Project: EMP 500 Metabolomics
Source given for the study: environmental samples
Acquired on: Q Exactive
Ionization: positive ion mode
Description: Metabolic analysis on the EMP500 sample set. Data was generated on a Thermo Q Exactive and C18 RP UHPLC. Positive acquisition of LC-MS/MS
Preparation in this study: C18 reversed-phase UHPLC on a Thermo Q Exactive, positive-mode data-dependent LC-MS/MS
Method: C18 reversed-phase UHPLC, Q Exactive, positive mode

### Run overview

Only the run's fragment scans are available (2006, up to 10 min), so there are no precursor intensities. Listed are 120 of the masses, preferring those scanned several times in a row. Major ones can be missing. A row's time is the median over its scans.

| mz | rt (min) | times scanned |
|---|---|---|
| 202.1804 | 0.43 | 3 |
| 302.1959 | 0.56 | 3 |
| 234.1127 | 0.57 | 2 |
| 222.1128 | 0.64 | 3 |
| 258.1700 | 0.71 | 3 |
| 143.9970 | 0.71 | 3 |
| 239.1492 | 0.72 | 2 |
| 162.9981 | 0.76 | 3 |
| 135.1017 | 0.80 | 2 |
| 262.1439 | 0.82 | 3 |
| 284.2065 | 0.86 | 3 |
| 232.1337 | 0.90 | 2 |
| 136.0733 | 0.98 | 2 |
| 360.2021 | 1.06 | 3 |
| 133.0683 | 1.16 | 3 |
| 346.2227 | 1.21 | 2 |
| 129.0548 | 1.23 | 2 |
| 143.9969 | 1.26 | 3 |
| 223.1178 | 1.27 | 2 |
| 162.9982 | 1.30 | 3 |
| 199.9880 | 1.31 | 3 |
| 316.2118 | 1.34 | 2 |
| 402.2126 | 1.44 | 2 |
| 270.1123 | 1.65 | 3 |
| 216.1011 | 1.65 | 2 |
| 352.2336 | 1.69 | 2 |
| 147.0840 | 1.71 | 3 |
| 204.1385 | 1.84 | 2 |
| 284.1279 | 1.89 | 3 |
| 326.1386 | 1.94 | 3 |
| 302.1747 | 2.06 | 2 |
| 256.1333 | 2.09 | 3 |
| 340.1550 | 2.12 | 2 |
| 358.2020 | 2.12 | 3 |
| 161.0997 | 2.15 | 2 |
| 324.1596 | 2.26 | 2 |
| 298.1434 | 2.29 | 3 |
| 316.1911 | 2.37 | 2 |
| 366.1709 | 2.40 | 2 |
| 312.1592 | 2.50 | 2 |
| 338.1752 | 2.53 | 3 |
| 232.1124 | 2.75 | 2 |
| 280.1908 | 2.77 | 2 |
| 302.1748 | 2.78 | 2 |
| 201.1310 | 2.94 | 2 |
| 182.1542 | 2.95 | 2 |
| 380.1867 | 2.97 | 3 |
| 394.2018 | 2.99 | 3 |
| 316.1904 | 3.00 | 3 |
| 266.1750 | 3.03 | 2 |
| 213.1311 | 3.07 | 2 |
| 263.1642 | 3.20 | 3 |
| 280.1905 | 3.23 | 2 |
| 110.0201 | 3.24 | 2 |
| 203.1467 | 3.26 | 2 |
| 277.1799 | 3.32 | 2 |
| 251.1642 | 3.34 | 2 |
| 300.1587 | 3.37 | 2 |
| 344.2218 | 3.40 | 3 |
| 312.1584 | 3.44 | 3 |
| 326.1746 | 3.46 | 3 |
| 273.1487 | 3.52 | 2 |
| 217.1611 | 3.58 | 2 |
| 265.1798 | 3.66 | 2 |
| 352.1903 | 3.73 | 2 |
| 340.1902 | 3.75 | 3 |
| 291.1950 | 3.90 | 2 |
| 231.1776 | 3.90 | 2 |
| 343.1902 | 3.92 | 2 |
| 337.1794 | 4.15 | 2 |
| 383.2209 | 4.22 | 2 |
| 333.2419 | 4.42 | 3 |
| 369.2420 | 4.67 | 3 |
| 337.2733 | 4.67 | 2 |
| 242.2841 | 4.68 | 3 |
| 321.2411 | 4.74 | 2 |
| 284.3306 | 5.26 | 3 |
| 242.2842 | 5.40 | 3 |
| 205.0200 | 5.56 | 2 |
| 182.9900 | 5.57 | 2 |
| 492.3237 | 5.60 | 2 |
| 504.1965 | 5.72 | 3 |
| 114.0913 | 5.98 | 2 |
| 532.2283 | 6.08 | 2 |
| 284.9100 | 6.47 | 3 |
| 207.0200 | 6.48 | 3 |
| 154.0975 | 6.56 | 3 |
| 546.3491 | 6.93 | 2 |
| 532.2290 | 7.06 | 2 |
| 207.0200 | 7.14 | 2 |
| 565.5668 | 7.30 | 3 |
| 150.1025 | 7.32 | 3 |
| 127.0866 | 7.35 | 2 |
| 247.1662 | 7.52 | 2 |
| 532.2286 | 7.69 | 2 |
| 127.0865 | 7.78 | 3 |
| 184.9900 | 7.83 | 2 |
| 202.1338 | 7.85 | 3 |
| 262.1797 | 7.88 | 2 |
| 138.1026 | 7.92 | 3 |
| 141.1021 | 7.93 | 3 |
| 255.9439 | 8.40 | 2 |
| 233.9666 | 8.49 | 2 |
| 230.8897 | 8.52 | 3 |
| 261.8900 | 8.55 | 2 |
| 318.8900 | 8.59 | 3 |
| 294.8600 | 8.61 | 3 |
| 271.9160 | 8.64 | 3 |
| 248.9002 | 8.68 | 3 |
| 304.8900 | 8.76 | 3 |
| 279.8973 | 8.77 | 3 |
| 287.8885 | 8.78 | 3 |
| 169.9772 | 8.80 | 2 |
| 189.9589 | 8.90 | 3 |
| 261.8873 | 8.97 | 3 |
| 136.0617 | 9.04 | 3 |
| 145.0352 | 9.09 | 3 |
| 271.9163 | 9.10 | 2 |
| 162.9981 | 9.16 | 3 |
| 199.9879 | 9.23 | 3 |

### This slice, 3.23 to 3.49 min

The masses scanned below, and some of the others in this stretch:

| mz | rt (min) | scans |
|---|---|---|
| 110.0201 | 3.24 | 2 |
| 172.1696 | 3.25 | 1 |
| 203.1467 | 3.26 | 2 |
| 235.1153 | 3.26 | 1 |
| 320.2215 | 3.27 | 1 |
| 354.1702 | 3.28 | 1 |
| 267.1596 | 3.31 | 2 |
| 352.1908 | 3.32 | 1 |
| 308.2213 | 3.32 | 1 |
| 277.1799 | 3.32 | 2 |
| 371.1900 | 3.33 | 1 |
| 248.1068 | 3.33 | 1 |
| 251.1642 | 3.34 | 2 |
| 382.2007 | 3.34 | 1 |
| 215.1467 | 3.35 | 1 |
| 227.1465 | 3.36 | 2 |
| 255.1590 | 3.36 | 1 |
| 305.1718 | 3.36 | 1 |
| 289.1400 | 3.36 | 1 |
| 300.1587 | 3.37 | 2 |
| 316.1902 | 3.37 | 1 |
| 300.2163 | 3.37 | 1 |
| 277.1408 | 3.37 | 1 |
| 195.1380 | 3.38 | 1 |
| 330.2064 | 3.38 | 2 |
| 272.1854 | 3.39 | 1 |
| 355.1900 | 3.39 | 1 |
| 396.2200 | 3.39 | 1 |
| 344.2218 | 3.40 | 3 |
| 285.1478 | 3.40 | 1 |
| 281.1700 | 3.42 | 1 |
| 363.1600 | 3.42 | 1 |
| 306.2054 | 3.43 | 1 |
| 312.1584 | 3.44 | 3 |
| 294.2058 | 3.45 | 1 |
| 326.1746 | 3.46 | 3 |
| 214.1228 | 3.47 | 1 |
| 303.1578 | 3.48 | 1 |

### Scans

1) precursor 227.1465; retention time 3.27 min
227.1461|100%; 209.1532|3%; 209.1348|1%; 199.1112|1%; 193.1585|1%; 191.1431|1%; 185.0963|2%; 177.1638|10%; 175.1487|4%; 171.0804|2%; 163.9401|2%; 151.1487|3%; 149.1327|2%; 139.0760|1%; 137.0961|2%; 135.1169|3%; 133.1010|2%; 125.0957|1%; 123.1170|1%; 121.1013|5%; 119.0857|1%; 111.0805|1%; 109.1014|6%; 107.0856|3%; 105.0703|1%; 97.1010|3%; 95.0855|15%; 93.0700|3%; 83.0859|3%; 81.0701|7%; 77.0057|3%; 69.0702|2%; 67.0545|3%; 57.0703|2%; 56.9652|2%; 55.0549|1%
Best ion formula, uncertain: C13H23OS+.
Peaks: 55.0549 = C4H7+; 57.0703 = C4H9+; 67.0545 = C5H7+; 69.0702 = C5H9+; 77.0057 = C2H5OS+; 81.0701 = C6H9+; 83.0859 = C6H11+; 93.0700 = C7H9+; 95.0855 = C7H11+; 97.1010 = C7H13+; 105.0703 = C8H9+; 107.0856 = C8H11+; 109.1014 = C8H13+; 111.0805 = C7H11O+; 119.0857 = C9H11+; 121.1013 = C9H13+; 123.1170 = C9H15+; 125.0957 = C8H13O+; 133.1010 = C10H13+; 135.1169 = C10H15+ loss of C3H8OS; 137.0961 = C9H13O+ loss of C4H10S; 149.1327 = C11H17+ loss of C2H6OS; 151.1487 = C11H19+ loss of C2H4OS; 175.1487 = C13H19+; 177.1638 = C13H21+ loss of H2OS; 191.1431 = C13H19O+; 193.1585 = C13H21O+ loss of H2S; 209.1348 = C13H21S+ loss of H2O; 227.1461 = C13H23OS+ precursor

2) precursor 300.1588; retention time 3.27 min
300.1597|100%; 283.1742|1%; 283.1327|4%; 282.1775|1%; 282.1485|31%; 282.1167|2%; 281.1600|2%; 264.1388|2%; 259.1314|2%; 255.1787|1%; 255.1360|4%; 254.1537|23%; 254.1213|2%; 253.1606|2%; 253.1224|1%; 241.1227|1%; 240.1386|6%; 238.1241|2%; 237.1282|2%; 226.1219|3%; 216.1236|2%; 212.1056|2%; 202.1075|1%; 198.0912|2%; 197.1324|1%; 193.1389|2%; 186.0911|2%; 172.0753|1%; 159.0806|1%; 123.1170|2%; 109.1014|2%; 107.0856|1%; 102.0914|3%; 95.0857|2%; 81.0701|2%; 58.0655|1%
Likely formula C18H21NO3 ([M+H]+, ion C18H22NO3+).
Peaks: 81.0701 = C6H9+; 95.0857 = C7H11+; 102.0914 = C5H12NO+; 109.1014 = C8H13+; 123.1170 = C9H15+; 172.0753 = C11H10NO+; 186.0911 = C12H12NO+; 198.0912 = C13H12NO+; 226.1219 = C15H16NO+ loss of C3H6O2; 237.1282 = C17H17O+ loss of CH5NO2; 238.1241 = C16H16NO+ loss of C2H6O2; 240.1386 = C16H18NO+ loss of C2H4O2; 254.1537 = C17H20NO+ loss of CH2O2; 264.1388 = C18H18NO+ loss of 2 H2O; 282.1485 = C18H20NO2+ loss of H2O; 283.1327 = C18H19O3+ loss of NH3; 300.1597 = C18H22NO3+ precursor

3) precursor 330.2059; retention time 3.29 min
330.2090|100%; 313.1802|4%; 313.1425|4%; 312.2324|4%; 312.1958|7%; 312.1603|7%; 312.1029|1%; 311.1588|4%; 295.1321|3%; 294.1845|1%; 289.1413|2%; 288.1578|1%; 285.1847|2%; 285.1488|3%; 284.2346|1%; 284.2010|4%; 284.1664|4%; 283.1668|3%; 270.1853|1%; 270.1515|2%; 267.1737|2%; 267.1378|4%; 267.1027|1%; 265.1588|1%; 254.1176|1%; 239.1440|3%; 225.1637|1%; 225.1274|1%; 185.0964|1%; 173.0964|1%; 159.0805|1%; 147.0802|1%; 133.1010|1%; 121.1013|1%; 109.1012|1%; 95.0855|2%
Ion formula C20H28NO3+; adduct and structure open.
Peaks: 95.0855 = C7H11+; 109.1012 = C8H13+; 121.1013 = C9H13+; 133.1010 = C10H13+; 147.0802 = C10H11O+; 159.0805 = C11H11O+; 173.0964 = C12H13O+; 185.0964 = C13H13O+; 225.1274 = C16H17O+; 225.1637 = C17H21+; 239.1440 = C17H19O+ loss of C3H9NO2; 265.1588 = C19H21O+; 267.1378 = C18H19O2+; 267.1737 = C19H23O+ loss of CH5NO2; 270.1853 = C18H24NO+ loss of C2H4O2; 284.1664 = C18H22NO2+ loss of C2H6O; 284.2010 = C19H26NO+ loss of CH2O2; 285.1488 = C18H21O3+ loss of C2H7N; 285.1847 = C19H25O2+ loss of CH3NO; 294.1845 = C20H24NO+ loss of 2 H2O; 312.1958 = C20H26NO2+ loss of H2O; 313.1802 = C20H25O3+ loss of NH3; 330.2090 = C20H28NO3+ precursor

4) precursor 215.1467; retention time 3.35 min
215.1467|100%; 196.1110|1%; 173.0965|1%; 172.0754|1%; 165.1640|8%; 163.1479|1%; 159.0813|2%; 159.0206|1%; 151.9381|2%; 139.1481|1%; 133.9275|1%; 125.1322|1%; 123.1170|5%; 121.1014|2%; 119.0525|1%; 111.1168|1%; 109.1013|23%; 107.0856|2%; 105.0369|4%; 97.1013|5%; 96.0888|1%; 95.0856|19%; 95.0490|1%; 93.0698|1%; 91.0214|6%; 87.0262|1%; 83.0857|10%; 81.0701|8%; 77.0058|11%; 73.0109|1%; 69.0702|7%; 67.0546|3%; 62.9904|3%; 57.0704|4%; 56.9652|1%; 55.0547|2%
Best ion formula, uncertain: C12H23OS+.
Peaks: 55.0547 = C4H7+; 57.0704 = C4H9+; 62.9904 = CH3OS+; 67.0546 = C5H7+; 69.0702 = C5H9+; 73.0109 = C3H5S+; 77.0058 = C2H5OS+; 81.0701 = C6H9+; 83.0857 = C6H11+; 91.0214 = C3H7OS+; 93.0698 = C7H9+; 95.0856 = C7H11+; 97.1013 = C7H13+; 105.0369 = C4H9OS+; 107.0856 = C8H11+; 109.1013 = C8H13+; 111.1168 = C8H15+; 119.0525 = C5H11OS+ loss of C7H12; 121.1014 = C9H13+; 123.1170 = C9H15+ loss of C3H8OS; 139.1481 = C10H19+ loss of C2H4OS; 163.1479 = C12H19+; 165.1640 = C12H21+ loss of H2OS; 215.1467 = C12H23OS+ precursor

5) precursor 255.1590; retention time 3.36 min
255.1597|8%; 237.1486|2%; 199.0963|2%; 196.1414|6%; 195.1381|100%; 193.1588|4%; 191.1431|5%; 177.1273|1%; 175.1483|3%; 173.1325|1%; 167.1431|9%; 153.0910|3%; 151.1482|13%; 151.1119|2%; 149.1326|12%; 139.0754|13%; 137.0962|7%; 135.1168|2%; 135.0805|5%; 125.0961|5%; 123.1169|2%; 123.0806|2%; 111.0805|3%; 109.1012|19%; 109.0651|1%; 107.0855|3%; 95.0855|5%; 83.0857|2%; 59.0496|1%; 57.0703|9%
Likely formula C14H22O4 ([M+H]+, ion C14H23O4+).
Peaks: 57.0703 = C4H9+; 95.0855 = C7H11+; 109.1012 = C8H13+; 125.0961 = C8H13O+; 135.0805 = C9H11O+; 137.0962 = C9H13O+; 139.0754 = C8H11O2+; 149.1326 = C11H17+; 151.1482 = C11H19+; 167.1431 = C11H19O+ loss of C3H4O3; 191.1431 = C13H19O+ loss of CH2O2 + H2O; 193.1588 = C13H21O+ loss of CH2O3; 195.1381 = C12H19O2+ loss of C2H4O2; 255.1597 = C14H23O4+ precursor

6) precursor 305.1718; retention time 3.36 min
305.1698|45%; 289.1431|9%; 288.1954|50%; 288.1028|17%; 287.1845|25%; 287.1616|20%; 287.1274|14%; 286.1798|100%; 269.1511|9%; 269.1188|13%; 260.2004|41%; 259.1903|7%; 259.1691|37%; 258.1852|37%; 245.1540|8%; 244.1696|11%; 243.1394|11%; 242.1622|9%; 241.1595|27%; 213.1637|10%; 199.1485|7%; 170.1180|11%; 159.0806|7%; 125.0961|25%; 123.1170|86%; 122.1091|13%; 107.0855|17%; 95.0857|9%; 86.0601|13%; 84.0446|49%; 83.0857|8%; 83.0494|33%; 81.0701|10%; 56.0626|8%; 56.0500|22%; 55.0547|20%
Best ion formula, uncertain: C16H26NaO4+. This scan alone may not settle the call.

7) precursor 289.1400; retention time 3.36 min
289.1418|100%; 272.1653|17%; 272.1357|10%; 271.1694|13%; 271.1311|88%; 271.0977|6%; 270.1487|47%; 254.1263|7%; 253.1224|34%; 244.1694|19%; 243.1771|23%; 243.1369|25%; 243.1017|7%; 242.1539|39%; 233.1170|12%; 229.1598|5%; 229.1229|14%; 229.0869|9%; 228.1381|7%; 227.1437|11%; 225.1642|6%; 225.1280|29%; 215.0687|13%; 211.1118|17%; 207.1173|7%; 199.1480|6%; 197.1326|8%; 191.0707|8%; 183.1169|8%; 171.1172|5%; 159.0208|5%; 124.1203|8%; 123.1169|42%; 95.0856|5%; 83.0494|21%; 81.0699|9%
Ion formula C15H22NaO4+; adduct and structure open. This ion alone may not settle the call.

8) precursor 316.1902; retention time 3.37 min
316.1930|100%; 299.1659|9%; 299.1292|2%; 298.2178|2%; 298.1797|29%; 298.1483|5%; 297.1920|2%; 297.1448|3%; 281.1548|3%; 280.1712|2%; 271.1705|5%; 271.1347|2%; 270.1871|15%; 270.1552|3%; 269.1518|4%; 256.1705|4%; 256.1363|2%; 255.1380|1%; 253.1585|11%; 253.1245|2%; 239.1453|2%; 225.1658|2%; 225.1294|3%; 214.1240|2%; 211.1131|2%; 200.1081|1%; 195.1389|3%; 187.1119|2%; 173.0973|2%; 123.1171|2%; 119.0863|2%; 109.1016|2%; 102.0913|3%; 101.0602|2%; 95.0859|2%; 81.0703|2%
Ion formula C19H26NO3+; adduct and structure open.
Peaks: 81.0703 = C6H9+; 95.0859 = C7H11+; 101.0602 = C5H9O2+; 109.1016 = C8H13+; 119.0863 = C9H11+; 123.1171 = C9H15+; 173.0973 = C12H13O+; 187.1119 = C13H15O+; 195.1389 = C12H19O2+; 211.1131 = C15H15O+; 214.1240 = C14H16NO+; 253.1585 = C18H21O+ loss of CH5NO2; 255.1380 = C17H19O2+ loss of C2H7NO; 256.1705 = C17H22NO+ loss of C2H4O2; 270.1871 = C18H24NO+ loss of CH2O2; 271.1347 = C17H19O3+ loss of C2H7N; 271.1705 = C18H23O2+ loss of CH3NO; 280.1712 = C19H22NO+ loss of 2 H2O; 281.1548 = C19H21O2+ loss of H2O + NH3; 298.1797 = C19H24NO2+ loss of H2O; 299.1659 = C19H23O3+ loss of NH3; 316.1930 = C19H26NO3+ precursor

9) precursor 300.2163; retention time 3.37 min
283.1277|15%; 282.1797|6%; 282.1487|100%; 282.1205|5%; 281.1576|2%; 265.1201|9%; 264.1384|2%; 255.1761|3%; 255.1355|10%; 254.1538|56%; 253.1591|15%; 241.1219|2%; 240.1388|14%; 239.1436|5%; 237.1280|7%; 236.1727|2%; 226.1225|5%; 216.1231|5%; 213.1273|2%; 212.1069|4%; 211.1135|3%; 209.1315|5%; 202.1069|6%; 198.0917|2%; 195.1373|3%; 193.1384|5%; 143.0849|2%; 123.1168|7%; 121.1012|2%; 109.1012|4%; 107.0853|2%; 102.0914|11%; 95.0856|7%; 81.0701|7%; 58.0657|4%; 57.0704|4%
Ion formula C16H30NO4+; adduct and structure open. This scan alone may not settle the call.

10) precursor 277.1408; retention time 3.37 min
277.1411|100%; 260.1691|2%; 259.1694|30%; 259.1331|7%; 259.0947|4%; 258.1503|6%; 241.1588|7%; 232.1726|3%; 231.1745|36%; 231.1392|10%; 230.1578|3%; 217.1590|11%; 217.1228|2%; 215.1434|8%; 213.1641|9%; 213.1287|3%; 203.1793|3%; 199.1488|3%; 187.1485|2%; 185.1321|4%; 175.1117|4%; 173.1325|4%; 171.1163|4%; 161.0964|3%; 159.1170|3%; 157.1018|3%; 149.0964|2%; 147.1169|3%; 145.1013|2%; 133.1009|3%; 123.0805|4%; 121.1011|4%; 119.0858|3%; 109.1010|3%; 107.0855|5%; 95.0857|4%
Elutes with scan 5, and together they fit one molecule, C14H22O4, as [M+H]+ there and [M+Na]+ here. The ion is then C14H22NaO4+.

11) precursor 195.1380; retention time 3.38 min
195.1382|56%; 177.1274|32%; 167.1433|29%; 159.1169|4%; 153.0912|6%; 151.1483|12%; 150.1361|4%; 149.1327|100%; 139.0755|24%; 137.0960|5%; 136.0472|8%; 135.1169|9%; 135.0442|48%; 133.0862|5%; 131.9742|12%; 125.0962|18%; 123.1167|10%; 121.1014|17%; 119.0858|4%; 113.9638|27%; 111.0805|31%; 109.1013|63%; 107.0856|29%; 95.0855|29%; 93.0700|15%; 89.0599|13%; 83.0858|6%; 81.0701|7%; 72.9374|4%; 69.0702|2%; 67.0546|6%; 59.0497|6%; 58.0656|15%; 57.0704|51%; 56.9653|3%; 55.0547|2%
Ion formula C12H19O2+; adduct and structure open.
Peaks: 57.0704 = C4H9+; 59.0497 = C3H7O+; 67.0546 = C5H7+; 81.0701 = C6H9+; 83.0858 = C6H11+; 93.0700 = C7H9+; 95.0855 = C7H11+; 107.0856 = C8H11+ loss of C4H8O2; 109.1013 = C8H13+ loss of C4H6O2; 111.0805 = C7H11O+ loss of C5H8O; 119.0858 = C9H11+ loss of C3H8O2; 121.1014 = C9H13+ loss of C3H6O2; 123.1167 = C9H15+ loss of C3H4O2; 125.0962 = C8H13O+ loss of C4H6O; 135.1169 = C10H15+ loss of C2H4O2; 137.0960 = C9H13O+ loss of C3H6O; 139.0755 = C8H11O2+ loss of C4H8; 149.1327 = C11H17+ loss of CH2O2; 151.1483 = C11H19+ loss of CO2; 153.0912 = C9H13O2+ loss of C3H6; 159.1169 = C12H15+ loss of 2 H2O; 167.1433 = C11H19O+ loss of CO; 177.1274 = C12H17O+ loss of H2O; 195.1382 = C12H19O2+ precursor

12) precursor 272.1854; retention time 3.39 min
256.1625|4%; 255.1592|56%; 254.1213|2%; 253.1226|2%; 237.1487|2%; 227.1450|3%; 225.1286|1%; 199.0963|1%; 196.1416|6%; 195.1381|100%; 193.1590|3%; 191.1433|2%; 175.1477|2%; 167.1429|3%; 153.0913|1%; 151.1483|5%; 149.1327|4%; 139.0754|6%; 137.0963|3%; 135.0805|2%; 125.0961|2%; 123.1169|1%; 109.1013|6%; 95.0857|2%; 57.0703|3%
Appears at about the same time as scan 5, and together they fit one molecule, C14H22O4, as [M+H]+ there and [M+NH4]+ here. So this ion is probably C14H26NO4+.
Peaks: 109.1013 = C8H13+; 139.0754 = C8H11O2+; 149.1327 = C11H17+; 151.1483 = C11H19+; 195.1381 = C12H19O2+ loss of C2H7NO2; 255.1592 = C14H23O4+ loss of NH3

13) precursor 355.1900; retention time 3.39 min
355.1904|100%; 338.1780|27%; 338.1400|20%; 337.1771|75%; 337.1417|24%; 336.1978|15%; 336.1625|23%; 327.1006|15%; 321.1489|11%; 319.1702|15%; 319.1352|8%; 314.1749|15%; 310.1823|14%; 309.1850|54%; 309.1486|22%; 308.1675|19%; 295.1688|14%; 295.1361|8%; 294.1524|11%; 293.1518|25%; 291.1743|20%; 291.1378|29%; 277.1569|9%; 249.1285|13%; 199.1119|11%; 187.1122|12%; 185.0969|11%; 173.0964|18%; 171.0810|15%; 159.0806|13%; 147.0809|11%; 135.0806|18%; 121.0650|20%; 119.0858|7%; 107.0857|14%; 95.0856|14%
Ion formula C22H27O4+; adduct and structure open.
Peaks: 95.0856 = C7H11+; 107.0857 = C8H11+; 119.0858 = C9H11+; 121.0650 = C8H9O+; 135.0806 = C9H11O+; 147.0809 = C10H11O+; 159.0806 = C11H11O+; 171.0810 = C12H11O+; 173.0964 = C12H13O+; 185.0969 = C13H13O+; 187.1122 = C13H15O+; 199.1119 = C14H15O+; 249.1285 = C18H17O+; 291.1378 = C20H19O2+; 291.1743 = C21H23O+ loss of CH2O2 + H2O; 295.1688 = C20H23O2+ loss of C2H4O2; 309.1486 = C20H21O3+ loss of C2H6O; 309.1850 = C21H25O2+ loss of CH2O2; 319.1702 = C22H23O2+ loss of 2 H2O; 321.1489 = C21H21O3+; 355.1904 = C22H27O4+ precursor
Chance of each structure for C22H28O5 [M+H-H2O]+: meprednisone, CC1CC2C3CCC4=CC(=O)C=CC4(C)C3C(=O)CC2(C)C1(O)C(=O)CO: 0.17; Isoprednidene, C=C1CC2C3C=CC4=CC(=O)CCC4(C)C3C(O)CC2(C)C1(O)C(=O)CO: 0.09; not listed: 0.74

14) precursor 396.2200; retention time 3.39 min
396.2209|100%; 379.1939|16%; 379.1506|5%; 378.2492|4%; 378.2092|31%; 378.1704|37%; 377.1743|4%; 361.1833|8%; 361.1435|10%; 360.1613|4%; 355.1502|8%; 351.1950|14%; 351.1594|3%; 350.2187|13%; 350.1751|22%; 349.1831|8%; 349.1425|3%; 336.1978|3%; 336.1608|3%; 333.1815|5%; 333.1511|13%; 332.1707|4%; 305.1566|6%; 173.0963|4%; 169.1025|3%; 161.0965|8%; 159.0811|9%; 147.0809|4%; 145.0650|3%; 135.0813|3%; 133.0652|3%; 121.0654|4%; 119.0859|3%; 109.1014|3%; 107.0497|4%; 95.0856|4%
Losses from the precursor: NH3 to 379.1939, H2O to 378.2092, H2O + NH3 to 361.1833, C3H9NO2 to 305.1566. By mass alone: 135.0813 C9H11O+, 121.0654 C8H9O+, 119.0859 C9H11+, 109.1014 C8H13+, 107.0497 C7H7O+, 95.0856 C7H11+.

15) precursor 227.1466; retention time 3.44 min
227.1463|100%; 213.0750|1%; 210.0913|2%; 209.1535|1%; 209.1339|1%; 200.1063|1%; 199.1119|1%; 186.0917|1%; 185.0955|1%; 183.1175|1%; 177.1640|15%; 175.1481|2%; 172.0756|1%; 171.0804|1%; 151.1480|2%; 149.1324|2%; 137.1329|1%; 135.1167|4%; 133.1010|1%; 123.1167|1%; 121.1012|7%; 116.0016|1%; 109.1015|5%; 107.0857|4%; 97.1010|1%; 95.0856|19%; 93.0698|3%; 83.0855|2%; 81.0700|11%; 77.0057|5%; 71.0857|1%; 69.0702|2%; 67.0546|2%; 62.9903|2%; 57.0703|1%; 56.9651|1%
Likely formula C13H22OS ([M+H]+, ion C13H23OS+).
Peaks: 62.9903 = CH3OS+; 67.0546 = C5H7+; 69.0702 = C5H9+; 77.0057 = C2H5OS+; 81.0700 = C6H9+; 83.0855 = C6H11+; 93.0698 = C7H9+; 95.0856 = C7H11+; 97.1010 = C7H13+; 107.0857 = C8H11+; 109.1015 = C8H13+; 121.1012 = C9H13+; 123.1167 = C9H15+; 135.1167 = C10H15+ loss of C3H8OS; 149.1324 = C11H17+ loss of C2H6OS; 151.1480 = C11H19+ loss of C2H4OS; 175.1481 = C13H19+; 177.1640 = C13H21+ loss of H2OS; 227.1463 = C13H23OS+ precursor

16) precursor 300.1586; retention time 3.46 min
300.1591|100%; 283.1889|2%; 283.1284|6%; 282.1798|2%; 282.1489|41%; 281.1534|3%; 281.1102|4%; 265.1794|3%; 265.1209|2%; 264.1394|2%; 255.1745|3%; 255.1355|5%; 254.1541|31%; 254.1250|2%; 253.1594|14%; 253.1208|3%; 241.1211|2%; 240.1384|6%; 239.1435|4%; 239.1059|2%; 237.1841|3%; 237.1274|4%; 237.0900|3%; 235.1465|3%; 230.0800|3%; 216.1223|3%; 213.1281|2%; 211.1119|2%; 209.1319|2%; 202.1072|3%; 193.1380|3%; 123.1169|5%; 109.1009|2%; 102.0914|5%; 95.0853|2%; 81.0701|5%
Likely formula C18H21NO3 ([M+H]+, ion C18H22NO3+).
Peaks: 81.0701 = C6H9+; 95.0853 = C7H11+; 102.0914 = C5H12NO+; 109.1009 = C8H13+; 123.1169 = C9H15+; 209.1319 = C16H17+ loss of C2H5NO3; 211.1119 = C15H15O+ loss of C3H7NO2; 213.1281 = C15H17O+ loss of C3H5NO2; 230.0800 = C13H12NO3+ loss of C5H10; 237.0900 = C16H13O2+; 237.1274 = C17H17O+ loss of CH5NO2; 239.1059 = C16H15O2+ loss of C2H7NO; 239.1435 = C17H19O+ loss of CH3NO2; 240.1384 = C16H18NO+ loss of C2H4O2; 241.1211 = C16H17O2+ loss of C2H5NO; 254.1541 = C17H20NO+ loss of CH2O2; 264.1394 = C18H18NO+ loss of 2 H2O; 265.1209 = C18H17O2+ loss of H2O + NH3; 282.1489 = C18H20NO2+ loss of H2O; 300.1591 = C18H22NO3+ precursor

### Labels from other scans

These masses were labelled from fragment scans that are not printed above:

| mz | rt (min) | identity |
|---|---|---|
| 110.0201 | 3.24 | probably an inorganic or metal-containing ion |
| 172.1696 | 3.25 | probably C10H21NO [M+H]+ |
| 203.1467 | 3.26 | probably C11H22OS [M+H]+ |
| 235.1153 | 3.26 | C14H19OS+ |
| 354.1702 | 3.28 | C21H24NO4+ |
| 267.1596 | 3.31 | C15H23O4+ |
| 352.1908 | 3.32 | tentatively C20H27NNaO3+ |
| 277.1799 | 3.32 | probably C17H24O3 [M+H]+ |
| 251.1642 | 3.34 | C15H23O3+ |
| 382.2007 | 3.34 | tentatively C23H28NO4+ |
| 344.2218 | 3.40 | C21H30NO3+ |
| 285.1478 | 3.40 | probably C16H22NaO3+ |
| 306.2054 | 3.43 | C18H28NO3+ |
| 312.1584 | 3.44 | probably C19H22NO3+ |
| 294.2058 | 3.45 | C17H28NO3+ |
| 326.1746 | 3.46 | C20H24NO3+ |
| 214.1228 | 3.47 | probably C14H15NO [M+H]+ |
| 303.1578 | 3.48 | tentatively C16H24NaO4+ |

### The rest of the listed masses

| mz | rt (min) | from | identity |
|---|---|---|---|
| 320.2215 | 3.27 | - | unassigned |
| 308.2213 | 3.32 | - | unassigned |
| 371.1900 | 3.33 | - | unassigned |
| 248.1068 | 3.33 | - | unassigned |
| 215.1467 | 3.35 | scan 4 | tentatively C12H23OS+ |
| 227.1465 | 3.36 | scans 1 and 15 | probably C13H22OS [M+H]+ |
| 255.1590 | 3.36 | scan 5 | probably C14H22O4 [M+H]+ |
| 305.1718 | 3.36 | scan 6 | tentatively C16H26NaO4+ |
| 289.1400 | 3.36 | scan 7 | probably C15H22NaO4+ |
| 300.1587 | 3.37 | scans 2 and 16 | probably C18H21NO3 [M+H]+ |
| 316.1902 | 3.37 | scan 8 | C19H26NO3+ |
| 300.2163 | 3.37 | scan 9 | probably C16H30NO4+ |
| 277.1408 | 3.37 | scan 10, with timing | probably [M+Na]+ of the molecule that gives 255.1590 (C14H22O4) |
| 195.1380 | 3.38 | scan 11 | C12H19O2+ |
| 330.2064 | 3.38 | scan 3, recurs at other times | C20H28NO3+ (perhaps background, or a peak's tail) |
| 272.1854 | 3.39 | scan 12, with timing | probably [M+NH4]+ of the molecule that gives 255.1590 (C14H22O4) |
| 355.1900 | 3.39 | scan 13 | C22H27O4+ |
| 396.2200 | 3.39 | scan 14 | unassigned |
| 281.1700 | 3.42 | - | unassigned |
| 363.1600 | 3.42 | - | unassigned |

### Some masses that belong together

- At 3.36 min, 3 masses probably come from one molecule, C14H22O4: 255.1590 [M+H]+, 277.1408 [M+Na]+ and 272.1854 [M+NH4]+.